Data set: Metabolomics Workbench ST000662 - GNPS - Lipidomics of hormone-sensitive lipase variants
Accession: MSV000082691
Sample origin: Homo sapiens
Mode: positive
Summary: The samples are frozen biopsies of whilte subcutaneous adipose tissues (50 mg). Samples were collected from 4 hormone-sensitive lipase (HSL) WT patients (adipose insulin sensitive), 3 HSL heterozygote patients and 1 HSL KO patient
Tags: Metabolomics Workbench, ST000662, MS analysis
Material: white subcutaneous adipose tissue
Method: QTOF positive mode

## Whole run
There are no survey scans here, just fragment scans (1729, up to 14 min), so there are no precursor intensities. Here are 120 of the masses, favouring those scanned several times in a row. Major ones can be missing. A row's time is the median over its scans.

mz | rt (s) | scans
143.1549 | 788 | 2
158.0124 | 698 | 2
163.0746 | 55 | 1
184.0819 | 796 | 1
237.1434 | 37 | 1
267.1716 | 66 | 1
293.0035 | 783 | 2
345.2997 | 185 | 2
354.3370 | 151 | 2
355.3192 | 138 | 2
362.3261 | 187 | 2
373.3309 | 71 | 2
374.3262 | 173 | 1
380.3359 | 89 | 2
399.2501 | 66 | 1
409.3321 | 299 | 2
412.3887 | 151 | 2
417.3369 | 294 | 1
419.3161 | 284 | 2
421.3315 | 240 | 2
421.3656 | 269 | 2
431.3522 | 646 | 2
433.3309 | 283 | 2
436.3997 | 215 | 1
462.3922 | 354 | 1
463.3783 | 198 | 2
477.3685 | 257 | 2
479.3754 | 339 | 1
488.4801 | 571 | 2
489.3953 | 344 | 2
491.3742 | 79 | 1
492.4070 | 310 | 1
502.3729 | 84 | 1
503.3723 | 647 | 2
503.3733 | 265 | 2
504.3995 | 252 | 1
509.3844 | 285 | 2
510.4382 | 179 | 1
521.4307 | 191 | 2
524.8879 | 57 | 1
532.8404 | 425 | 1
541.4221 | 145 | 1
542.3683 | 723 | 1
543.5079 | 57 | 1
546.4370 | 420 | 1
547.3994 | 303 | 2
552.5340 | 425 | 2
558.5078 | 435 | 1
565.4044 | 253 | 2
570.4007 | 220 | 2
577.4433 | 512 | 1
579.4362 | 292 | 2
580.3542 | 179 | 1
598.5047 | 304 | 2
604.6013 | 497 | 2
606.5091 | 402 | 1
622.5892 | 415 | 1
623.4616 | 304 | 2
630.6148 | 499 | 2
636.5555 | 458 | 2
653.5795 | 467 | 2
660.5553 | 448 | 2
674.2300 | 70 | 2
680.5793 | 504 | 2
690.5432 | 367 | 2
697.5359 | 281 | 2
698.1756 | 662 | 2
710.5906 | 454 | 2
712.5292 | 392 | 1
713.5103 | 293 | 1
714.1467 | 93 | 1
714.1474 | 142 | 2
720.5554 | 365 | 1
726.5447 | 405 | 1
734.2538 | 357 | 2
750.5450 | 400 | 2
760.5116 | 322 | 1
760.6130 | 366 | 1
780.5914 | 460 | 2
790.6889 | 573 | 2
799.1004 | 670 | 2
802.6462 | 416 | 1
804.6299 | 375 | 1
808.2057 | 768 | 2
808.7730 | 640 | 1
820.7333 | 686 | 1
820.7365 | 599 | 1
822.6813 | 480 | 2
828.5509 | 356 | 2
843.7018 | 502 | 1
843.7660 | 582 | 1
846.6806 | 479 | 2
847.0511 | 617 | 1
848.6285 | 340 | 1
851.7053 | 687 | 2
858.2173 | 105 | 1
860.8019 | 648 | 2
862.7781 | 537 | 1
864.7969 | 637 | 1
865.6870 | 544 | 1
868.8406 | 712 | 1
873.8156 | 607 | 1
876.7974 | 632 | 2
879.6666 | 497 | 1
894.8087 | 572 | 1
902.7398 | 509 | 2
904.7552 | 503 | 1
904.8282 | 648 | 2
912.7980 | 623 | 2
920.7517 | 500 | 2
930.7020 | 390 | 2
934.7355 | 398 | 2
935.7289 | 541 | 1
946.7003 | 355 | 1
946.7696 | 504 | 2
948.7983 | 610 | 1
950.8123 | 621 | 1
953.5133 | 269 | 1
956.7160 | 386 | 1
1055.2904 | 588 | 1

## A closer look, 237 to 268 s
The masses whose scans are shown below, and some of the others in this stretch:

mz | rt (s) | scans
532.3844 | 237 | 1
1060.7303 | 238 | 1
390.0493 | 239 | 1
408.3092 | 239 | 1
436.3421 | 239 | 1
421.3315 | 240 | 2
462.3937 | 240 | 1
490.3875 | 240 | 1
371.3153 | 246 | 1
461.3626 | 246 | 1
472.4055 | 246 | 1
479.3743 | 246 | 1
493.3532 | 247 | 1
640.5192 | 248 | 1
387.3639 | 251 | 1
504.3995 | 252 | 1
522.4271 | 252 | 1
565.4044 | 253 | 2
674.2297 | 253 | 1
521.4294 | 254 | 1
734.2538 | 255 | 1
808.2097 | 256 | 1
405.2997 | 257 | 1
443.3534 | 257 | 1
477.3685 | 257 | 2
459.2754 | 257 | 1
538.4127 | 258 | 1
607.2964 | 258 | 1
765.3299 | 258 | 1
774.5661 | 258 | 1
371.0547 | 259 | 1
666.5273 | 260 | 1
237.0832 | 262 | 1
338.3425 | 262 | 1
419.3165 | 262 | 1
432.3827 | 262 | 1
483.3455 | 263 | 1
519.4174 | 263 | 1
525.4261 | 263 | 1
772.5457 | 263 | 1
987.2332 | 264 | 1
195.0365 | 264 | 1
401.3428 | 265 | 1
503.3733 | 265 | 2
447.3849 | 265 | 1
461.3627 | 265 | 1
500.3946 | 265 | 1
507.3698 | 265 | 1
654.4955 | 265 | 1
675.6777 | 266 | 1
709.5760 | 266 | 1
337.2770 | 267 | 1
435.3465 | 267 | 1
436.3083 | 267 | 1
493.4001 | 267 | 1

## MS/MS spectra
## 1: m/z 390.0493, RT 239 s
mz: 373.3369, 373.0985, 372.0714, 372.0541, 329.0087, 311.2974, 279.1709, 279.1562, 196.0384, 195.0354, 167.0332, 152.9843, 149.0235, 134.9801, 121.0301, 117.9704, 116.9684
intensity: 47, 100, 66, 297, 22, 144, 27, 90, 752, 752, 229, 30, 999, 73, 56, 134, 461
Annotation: Best formula C18H10F3N3O2S as [M+H]+; not identified further.
Peak formulas, by exact mass: 116.9684 C3FNOS+•

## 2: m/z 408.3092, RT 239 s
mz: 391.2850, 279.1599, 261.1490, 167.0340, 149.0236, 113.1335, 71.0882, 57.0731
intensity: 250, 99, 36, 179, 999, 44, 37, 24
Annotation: Ion C24H42NO4+, likely [M+NH4]+ of C24H38O4; structure open. Likely class: Benzene and substituted derivatives.
Peak formulas, by exact mass: 113.1335 C8H17+ | 149.0236 C8H5O3+ | 167.0340 C8H7O4+ | 279.1599 C16H23O4+ | 391.2850 C24H39O4+

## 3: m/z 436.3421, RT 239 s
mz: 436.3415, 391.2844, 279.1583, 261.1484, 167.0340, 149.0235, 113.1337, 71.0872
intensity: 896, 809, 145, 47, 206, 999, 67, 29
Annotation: Ion C26H46NO4+, likely [M+NH4]+ of C26H42O4; structure open.
Peak formulas, by exact mass: 113.1337 C8H17+ | 149.0235 C8H5O3+ | 167.0340 C8H7O4+ | 279.1583 C16H23O4+ | 391.2844 C24H39O4+ | 436.3415 C26H46NO4+ precursor

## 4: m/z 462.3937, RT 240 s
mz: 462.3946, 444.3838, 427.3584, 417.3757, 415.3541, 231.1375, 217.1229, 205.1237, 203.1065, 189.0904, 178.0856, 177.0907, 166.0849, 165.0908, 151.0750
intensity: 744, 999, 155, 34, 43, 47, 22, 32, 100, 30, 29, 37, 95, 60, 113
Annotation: Tentative composition C29H52NO3+.
Peak formulas, by exact mass: 151.0750 C9H11O2+ | 165.0908 C10H13O2+ | 203.1065 C13H15O2+ | 231.1375 C15H19O2+ | 427.3584 C29H47O2+ | 444.3838 C29H50NO2+ | 462.3946 C29H52NO3+ precursor

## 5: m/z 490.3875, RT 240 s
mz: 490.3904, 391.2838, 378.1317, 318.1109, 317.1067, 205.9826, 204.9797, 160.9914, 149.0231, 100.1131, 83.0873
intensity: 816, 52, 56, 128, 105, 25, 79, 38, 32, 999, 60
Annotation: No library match. Tentative formulas, best first: C30H52NO4+, score 0.26. Small ions: 100.1131 C6H14N+.

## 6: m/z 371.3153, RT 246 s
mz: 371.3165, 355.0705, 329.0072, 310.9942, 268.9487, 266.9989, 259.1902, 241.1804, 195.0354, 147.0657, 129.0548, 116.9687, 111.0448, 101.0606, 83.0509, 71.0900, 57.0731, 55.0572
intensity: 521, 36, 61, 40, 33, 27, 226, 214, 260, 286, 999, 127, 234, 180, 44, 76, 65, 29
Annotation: Likely Di(2-ethylhexyl) adipate, CCCCC(CC)COC(=O)CCCCC(=O)OCC(CC)CCCC (C22H42O4, [M+H]+). Likely class: Fatty Acyls.
Peak formulas, by exact mass: 101.0606 C5H9O2+ | 111.0448 C6H7O2+ | 129.0548 C6H9O3+ | 147.0657 C6H11O4+ | 241.1804 C14H25O3+ (piece *C(=O)CCCCC(=O)OCC(CC)CCCC) | 259.1902 C14H27O4+ (piece *OC(=O)CCCCC(=O)OCC(CC)CCCC) | 371.3165 C22H43O4+ precursor
Structure candidates for C22H42O4 [M+H]+, most likely first: Di(2-ethylhexyl) adipate, CCCCC(CC)COC(=O)CCCCC(=O)OCC(CC)CCCC (74%) | Dioctyl adipate, CCCCCCCCOC(=O)CCCCC(=O)OCCCCCCCC (5%) | not listed (21%)

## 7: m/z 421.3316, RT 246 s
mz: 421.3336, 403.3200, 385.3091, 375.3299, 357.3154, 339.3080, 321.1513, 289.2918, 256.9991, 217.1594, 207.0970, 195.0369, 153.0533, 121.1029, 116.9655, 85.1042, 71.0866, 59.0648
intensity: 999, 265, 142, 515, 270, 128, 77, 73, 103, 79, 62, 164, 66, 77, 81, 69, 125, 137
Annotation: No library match. No formula scored well. Neutral losses: CH2O2 to 375.3299, CH2O2 + H2O to 357.3154, C5H8O4 to 289.2918. Small ions: 71.0866 C5H11+.

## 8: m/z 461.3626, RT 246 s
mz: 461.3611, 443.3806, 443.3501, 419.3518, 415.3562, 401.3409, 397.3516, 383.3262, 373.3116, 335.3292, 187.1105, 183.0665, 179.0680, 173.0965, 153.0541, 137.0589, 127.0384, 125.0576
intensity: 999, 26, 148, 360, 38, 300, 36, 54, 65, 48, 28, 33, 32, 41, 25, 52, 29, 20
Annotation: Ion formula C29H49O4+; adduct and structure open.
Peak formulas, by exact mass: 127.0384 C6H7O3+ | 137.0589 C8H9O2+ | 153.0541 C8H9O3+ | 173.0965 C12H13O+ | 183.0665 C9H11O4+ | 335.3292 C23H43O+ | 373.3116 C25H41O2+ | 401.3409 C27H45O2+ | 415.3562 C28H47O2+ | 419.3518 C27H47O3+ | 443.3501 C29H47O3+ | 461.3611 C29H49O4+ precursor

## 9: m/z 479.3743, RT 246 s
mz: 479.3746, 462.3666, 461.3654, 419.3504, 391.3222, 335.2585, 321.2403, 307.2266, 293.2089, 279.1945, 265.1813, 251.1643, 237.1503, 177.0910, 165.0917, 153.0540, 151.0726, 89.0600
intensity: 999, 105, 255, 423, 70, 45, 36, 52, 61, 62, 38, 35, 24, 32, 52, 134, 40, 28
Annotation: Ion C29H51O5+, likely [M+H]+ of C29H50O5; structure open.
Peak formulas, by exact mass: 153.0540 C8H9O3+ | 165.0917 C10H13O2+ | 177.0910 C11H13O2+ | 237.1503 C14H21O3+ | 251.1643 C15H23O3+ | 265.1813 C16H25O3+ | 279.1945 C17H27O3+ | 307.2266 C19H31O3+ | 335.2585 C21H35O3+ | 391.3222 C25H43O3+ | 419.3504 C27H47O3+ | 461.3654 C29H49O4+ | 479.3746 C29H51O5+ precursor

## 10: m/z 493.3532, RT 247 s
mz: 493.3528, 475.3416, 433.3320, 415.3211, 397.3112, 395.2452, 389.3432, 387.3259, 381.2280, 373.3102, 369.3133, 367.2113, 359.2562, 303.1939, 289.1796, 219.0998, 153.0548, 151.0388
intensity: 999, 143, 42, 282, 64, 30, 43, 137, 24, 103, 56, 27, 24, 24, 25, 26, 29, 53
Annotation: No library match. Tentative formulas, best first: C29H49O6+, score 0.88. If C29H49O6+: peaks explained: 475.3416 C29H47O5+, 433.3320 C27H45O4+, 415.3211 C27H43O3+, 397.3112 C27H41O2+, 395.2452 C22H35O6+, 389.3432 C26H45O2+, 387.3259 C26H43O2+, 381.2280 C21H33O6+, 373.3102 C25H41O2+, 369.3133 C26H41O+, 367.2113 C20H31O6+, 359.2562 C23H35O3+, 303.1939 C19H27O3+, 289.1796 C18H25O3+, 153.0548 C8H9O3+, 151.0388 C8H7O3+. Neutral losses: C2H4O2 to 433.3320.

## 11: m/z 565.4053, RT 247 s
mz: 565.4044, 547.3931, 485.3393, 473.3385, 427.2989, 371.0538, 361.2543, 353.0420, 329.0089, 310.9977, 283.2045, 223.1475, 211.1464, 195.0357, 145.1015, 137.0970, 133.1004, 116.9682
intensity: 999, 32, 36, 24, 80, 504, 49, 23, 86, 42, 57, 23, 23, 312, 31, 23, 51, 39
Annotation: Tentative composition C40H53O2+.

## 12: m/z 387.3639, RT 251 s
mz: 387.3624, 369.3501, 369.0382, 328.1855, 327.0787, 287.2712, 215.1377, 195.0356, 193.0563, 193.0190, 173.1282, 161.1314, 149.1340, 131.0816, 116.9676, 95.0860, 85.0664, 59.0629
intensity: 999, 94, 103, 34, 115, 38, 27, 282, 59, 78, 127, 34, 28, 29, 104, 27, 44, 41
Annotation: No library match. No formula scored well. Small ions: 95.0860 C7H11+.

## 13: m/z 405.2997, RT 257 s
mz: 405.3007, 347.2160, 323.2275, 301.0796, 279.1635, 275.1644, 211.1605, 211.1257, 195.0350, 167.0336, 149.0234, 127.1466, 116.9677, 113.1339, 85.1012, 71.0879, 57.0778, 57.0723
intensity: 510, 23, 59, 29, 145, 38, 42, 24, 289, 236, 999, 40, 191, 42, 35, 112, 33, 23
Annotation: Ion C25H41O4+, likely [M+H]+ of C25H40O4; structure open. Likely class: Benzene and substituted derivatives.
Peak formulas, by exact mass: 149.0234 C8H5O3+ | 167.0336 C8H7O4+ | 405.3007 C25H41O4+ precursor
Structure candidates for C25H40O4 [M+H]+, most likely first: 2-O-(6-methylheptyl) 1-O-nonyl benzene-1,2-dicarboxylate, CCCCCCCCCOC(=O)c1ccccc1C(=O)OCCCCCC(C)C (10%) | 2-(14-methylhexadecoxycarbonyl)benzoic acid, CCC(C)CCCCCCCCCCCCCOC(=O)c1ccccc1C(=O)O (7%) | 2-O-nonan-2-yl 1-O-octyl benzene-1,2-dicarboxylate, CCCCCCCCOC(=O)c1ccccc1C(=O)OC(C)CCCCCCC (4%) | 2-O-nonyl 1-O-octyl benzene-1,2-dicarboxylate, CCCCCCCCCOC(=O)c1ccccc1C(=O)OCCCCCCCC (4%) | not listed (75%)

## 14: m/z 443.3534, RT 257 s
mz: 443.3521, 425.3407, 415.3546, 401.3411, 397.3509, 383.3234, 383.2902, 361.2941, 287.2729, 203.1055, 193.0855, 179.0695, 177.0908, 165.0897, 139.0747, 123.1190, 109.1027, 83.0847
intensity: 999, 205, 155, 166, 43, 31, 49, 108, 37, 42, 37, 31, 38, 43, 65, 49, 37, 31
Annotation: Tentative composition C29H47O3+. A better scan would help confirm this.

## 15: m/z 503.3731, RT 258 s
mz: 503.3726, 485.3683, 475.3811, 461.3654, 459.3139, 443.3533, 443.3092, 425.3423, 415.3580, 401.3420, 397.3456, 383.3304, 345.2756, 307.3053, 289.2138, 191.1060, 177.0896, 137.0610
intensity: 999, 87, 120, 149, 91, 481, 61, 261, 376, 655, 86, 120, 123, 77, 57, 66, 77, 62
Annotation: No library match. No formula scored well. Neutral losses: CO to 475.3811, C2H2O to 461.3654, C2H4O2 to 443.3533. Small ions: 137.0610 C8H9O2+.

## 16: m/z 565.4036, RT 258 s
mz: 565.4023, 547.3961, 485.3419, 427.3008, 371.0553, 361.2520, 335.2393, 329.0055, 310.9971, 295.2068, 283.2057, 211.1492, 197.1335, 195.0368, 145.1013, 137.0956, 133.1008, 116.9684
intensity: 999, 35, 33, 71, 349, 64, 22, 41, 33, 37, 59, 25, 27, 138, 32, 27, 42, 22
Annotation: Tentative composition C40H53O2+.

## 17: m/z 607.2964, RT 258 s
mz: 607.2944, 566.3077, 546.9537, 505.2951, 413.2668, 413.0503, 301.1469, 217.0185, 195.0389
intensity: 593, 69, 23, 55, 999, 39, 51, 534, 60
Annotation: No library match. Tentative formulas, best first: C27H48N2O11P+, score 0.09.

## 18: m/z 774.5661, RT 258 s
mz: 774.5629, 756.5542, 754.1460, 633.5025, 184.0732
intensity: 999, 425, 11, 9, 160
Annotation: Probably PC 34:2;O, C42H80NO9P, as [M+H]+.
Peak formulas, by exact mass: 184.0732 C5H15NO4P+ | 756.5542 C42H79NO8P+ | 774.5629 C42H81NO9P+ precursor

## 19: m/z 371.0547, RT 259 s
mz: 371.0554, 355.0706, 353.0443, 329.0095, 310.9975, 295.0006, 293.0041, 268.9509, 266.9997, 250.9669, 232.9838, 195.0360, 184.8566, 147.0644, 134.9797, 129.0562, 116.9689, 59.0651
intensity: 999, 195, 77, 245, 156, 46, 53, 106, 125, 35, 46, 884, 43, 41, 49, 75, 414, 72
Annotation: Likely metal adduct ion. A better scan would help confirm this.

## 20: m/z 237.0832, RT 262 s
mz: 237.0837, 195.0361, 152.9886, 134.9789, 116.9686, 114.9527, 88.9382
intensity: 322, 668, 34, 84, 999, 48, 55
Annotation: Likely inorganic or metal-containing ion.

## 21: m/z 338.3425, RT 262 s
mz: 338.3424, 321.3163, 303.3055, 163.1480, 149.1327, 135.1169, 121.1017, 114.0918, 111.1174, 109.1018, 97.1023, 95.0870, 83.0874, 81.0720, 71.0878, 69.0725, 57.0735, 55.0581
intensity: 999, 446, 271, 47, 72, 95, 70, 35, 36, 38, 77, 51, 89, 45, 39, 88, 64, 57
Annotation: Ion formula C22H44NO+; adduct and structure open. Likely class: Fatty Acyls.
Peak formulas, by exact mass: 97.1023 C7H13+ | 109.1018 C8H13+ | 111.1174 C8H15+ | 114.0918 C6H12NO+ | 121.1017 C9H13+ | 135.1169 C10H15+ | 149.1327 C11H17+ | 163.1480 C12H19+ | 303.3055 C22H39+ | 321.3163 C22H41O+ | 338.3424 C22H44NO+ precursor

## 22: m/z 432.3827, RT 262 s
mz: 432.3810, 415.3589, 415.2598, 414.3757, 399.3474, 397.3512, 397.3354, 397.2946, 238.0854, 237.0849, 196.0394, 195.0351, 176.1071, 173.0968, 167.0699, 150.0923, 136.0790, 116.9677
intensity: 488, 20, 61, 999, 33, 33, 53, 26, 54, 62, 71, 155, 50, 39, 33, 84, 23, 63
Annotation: Tentative composition C28H50NO2+.
Peak formulas, by exact mass: 150.0923 C9H12NO+ | 176.1071 C11H14NO+ | 414.3757 C28H48NO+ | 432.3810 C28H50NO2+ precursor
Structure candidates for C28H49NO2 [M+H]+, most likely first: Cc1c(C)c2c(c(N)c1O)CCC(C)(CCCC(C)CCCC(C)CCCC(C)C)O2 (13%) | not listed (87%)

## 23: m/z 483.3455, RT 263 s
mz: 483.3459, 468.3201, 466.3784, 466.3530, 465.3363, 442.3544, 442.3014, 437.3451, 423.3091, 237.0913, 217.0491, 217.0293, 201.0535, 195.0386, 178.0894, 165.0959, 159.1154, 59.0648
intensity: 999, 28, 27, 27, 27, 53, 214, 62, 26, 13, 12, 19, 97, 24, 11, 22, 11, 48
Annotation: Tentative composition C29H48NaO4+. Another ion of the same compound would help confirm this.

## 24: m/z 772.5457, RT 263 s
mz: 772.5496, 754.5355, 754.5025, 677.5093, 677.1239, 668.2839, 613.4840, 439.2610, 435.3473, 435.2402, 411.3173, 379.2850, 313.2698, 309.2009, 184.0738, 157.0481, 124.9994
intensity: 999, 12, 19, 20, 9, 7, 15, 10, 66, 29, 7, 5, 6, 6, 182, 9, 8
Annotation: Probably PC 34:3;O, C42H78NO9P, as [M+H]+.
Peak formulas, by exact mass: 124.9994 C2H6O4P+ | 184.0738 C5H15NO4P+ | 435.3473 C27H47O4+ | 439.2610 C24H40O5P+ | 677.5093 C37H74O8P+ | 754.5355 C42H77NO8P+ | 772.5496 C42H79NO9P+ precursor

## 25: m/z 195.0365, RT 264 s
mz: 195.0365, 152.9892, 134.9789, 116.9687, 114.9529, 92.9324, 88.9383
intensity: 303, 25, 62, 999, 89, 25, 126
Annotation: Likely inorganic or metal-containing ion.

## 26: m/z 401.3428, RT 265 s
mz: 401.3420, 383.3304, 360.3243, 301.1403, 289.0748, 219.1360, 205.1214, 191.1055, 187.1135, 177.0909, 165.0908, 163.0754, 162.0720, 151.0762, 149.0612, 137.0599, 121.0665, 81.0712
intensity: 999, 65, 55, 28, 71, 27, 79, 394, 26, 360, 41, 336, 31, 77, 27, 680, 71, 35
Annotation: Ion formula C27H45O2+; adduct and structure open.
Peak formulas, by exact mass: 137.0599 C8H9O2+ | 151.0762 C9H11O2+ | 163.0754 C10H11O2+ | 165.0908 C10H13O2+ | 177.0909 C11H13O2+ | 205.1214 C13H17O2+ | 383.3304 C27H43O+ | 401.3420 C27H45O2+ precursor

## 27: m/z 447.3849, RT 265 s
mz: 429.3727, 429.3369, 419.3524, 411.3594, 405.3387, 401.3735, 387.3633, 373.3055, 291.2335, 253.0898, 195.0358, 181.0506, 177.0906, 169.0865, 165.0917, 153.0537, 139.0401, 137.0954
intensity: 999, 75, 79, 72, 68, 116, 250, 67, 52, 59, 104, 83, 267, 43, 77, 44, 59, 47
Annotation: Ion C29H51O3+, likely [M+H]+ of C29H50O3; structure open.
Peak formulas, by exact mass: 137.0954 C9H13O+ | 139.0401 C7H7O3+ | 153.0537 C8H9O3+ | 165.0917 C10H13O2+ | 169.0865 C9H13O3+ | 177.0906 C11H13O2+ | 291.2335 C19H31O2+ | 387.3633 C27H47O+ | 405.3387 C26H45O3+ | 419.3524 C27H47O3+ | 429.3727 C29H49O2+

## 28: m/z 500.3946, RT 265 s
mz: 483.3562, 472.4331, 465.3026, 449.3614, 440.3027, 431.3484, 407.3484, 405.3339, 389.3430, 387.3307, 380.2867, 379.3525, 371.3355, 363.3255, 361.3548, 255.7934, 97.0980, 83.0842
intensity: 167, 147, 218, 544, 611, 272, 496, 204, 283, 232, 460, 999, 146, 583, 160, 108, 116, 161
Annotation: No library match. No formula scored well.

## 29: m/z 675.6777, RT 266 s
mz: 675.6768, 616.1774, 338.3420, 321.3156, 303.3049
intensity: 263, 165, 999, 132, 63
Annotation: Ion formula C44H87N2O2+; adduct and structure open.
Peak formulas, by exact mass: 303.3049 C22H39+ | 321.3156 C22H41O+ | 338.3420 C22H44NO+ | 675.6768 C44H87N2O2+ precursor

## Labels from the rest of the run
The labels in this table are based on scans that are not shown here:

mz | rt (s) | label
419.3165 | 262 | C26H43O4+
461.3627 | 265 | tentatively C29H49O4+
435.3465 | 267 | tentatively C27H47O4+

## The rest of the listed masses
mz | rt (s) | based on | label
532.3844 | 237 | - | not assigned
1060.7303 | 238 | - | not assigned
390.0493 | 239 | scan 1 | probably C18H10F3N3O2S [M+H]+
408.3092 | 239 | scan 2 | probably C24H38O4 [M+NH4]+
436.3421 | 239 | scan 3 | probably C26H42O4 [M+NH4]+
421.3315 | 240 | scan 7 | not assigned
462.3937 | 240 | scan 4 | tentatively C29H52NO3+
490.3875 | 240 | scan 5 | not assigned
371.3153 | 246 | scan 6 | likely Di(2-ethylhexyl) adipate, C22H42O4 [M+H]+, usually a lab contaminant
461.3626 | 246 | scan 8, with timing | probably [M+H-H2O]+ of the molecule that gives 479.3743 (C29H50O5)
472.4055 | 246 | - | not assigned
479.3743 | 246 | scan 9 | probably C29H50O5 [M+H]+
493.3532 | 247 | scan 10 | not assigned
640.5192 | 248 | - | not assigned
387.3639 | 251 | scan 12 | not assigned
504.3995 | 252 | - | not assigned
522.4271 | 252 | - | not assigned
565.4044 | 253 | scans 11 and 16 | tentatively C40H53O2+
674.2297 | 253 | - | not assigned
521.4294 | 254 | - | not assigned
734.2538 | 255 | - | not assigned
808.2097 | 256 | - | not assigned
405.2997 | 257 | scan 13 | probably C25H40O4 [M+H]+
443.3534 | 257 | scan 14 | tentatively C29H47O3+
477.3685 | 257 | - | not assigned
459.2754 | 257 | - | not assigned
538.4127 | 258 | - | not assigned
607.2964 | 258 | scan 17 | not assigned
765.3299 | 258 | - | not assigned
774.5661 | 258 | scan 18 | likely PC 34:2;O, C42H80NO9P [M+H]+
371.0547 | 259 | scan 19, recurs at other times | probably a metal adduct ion (perhaps background, or a peak's tail)
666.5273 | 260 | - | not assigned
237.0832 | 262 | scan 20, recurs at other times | probably an inorganic or metal-containing ion (perhaps background, or a peak's tail)
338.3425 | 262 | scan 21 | C22H44NO+
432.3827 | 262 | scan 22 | tentatively C28H50NO2+
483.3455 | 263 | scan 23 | tentatively C29H48NaO4+
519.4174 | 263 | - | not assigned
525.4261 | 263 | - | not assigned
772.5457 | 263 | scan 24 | likely PC 34:3;O, C42H78NO9P [M+H]+
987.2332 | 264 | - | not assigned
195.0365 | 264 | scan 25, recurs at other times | probably an inorganic or metal-containing ion (perhaps background, or a peak's tail)
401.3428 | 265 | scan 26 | C27H45O2+
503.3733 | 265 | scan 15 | not assigned
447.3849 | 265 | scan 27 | probably C29H50O3 [M+H]+
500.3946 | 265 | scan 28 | not assigned
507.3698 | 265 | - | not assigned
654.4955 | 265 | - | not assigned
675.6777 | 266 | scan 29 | C44H87N2O2+
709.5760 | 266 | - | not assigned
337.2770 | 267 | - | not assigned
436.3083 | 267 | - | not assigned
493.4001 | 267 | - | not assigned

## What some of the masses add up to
- At 246 s, 2 masses probably come from one molecule, C29H50O5: 479.3743 [M+H]+ and 461.3626 [M+H-H2O]+.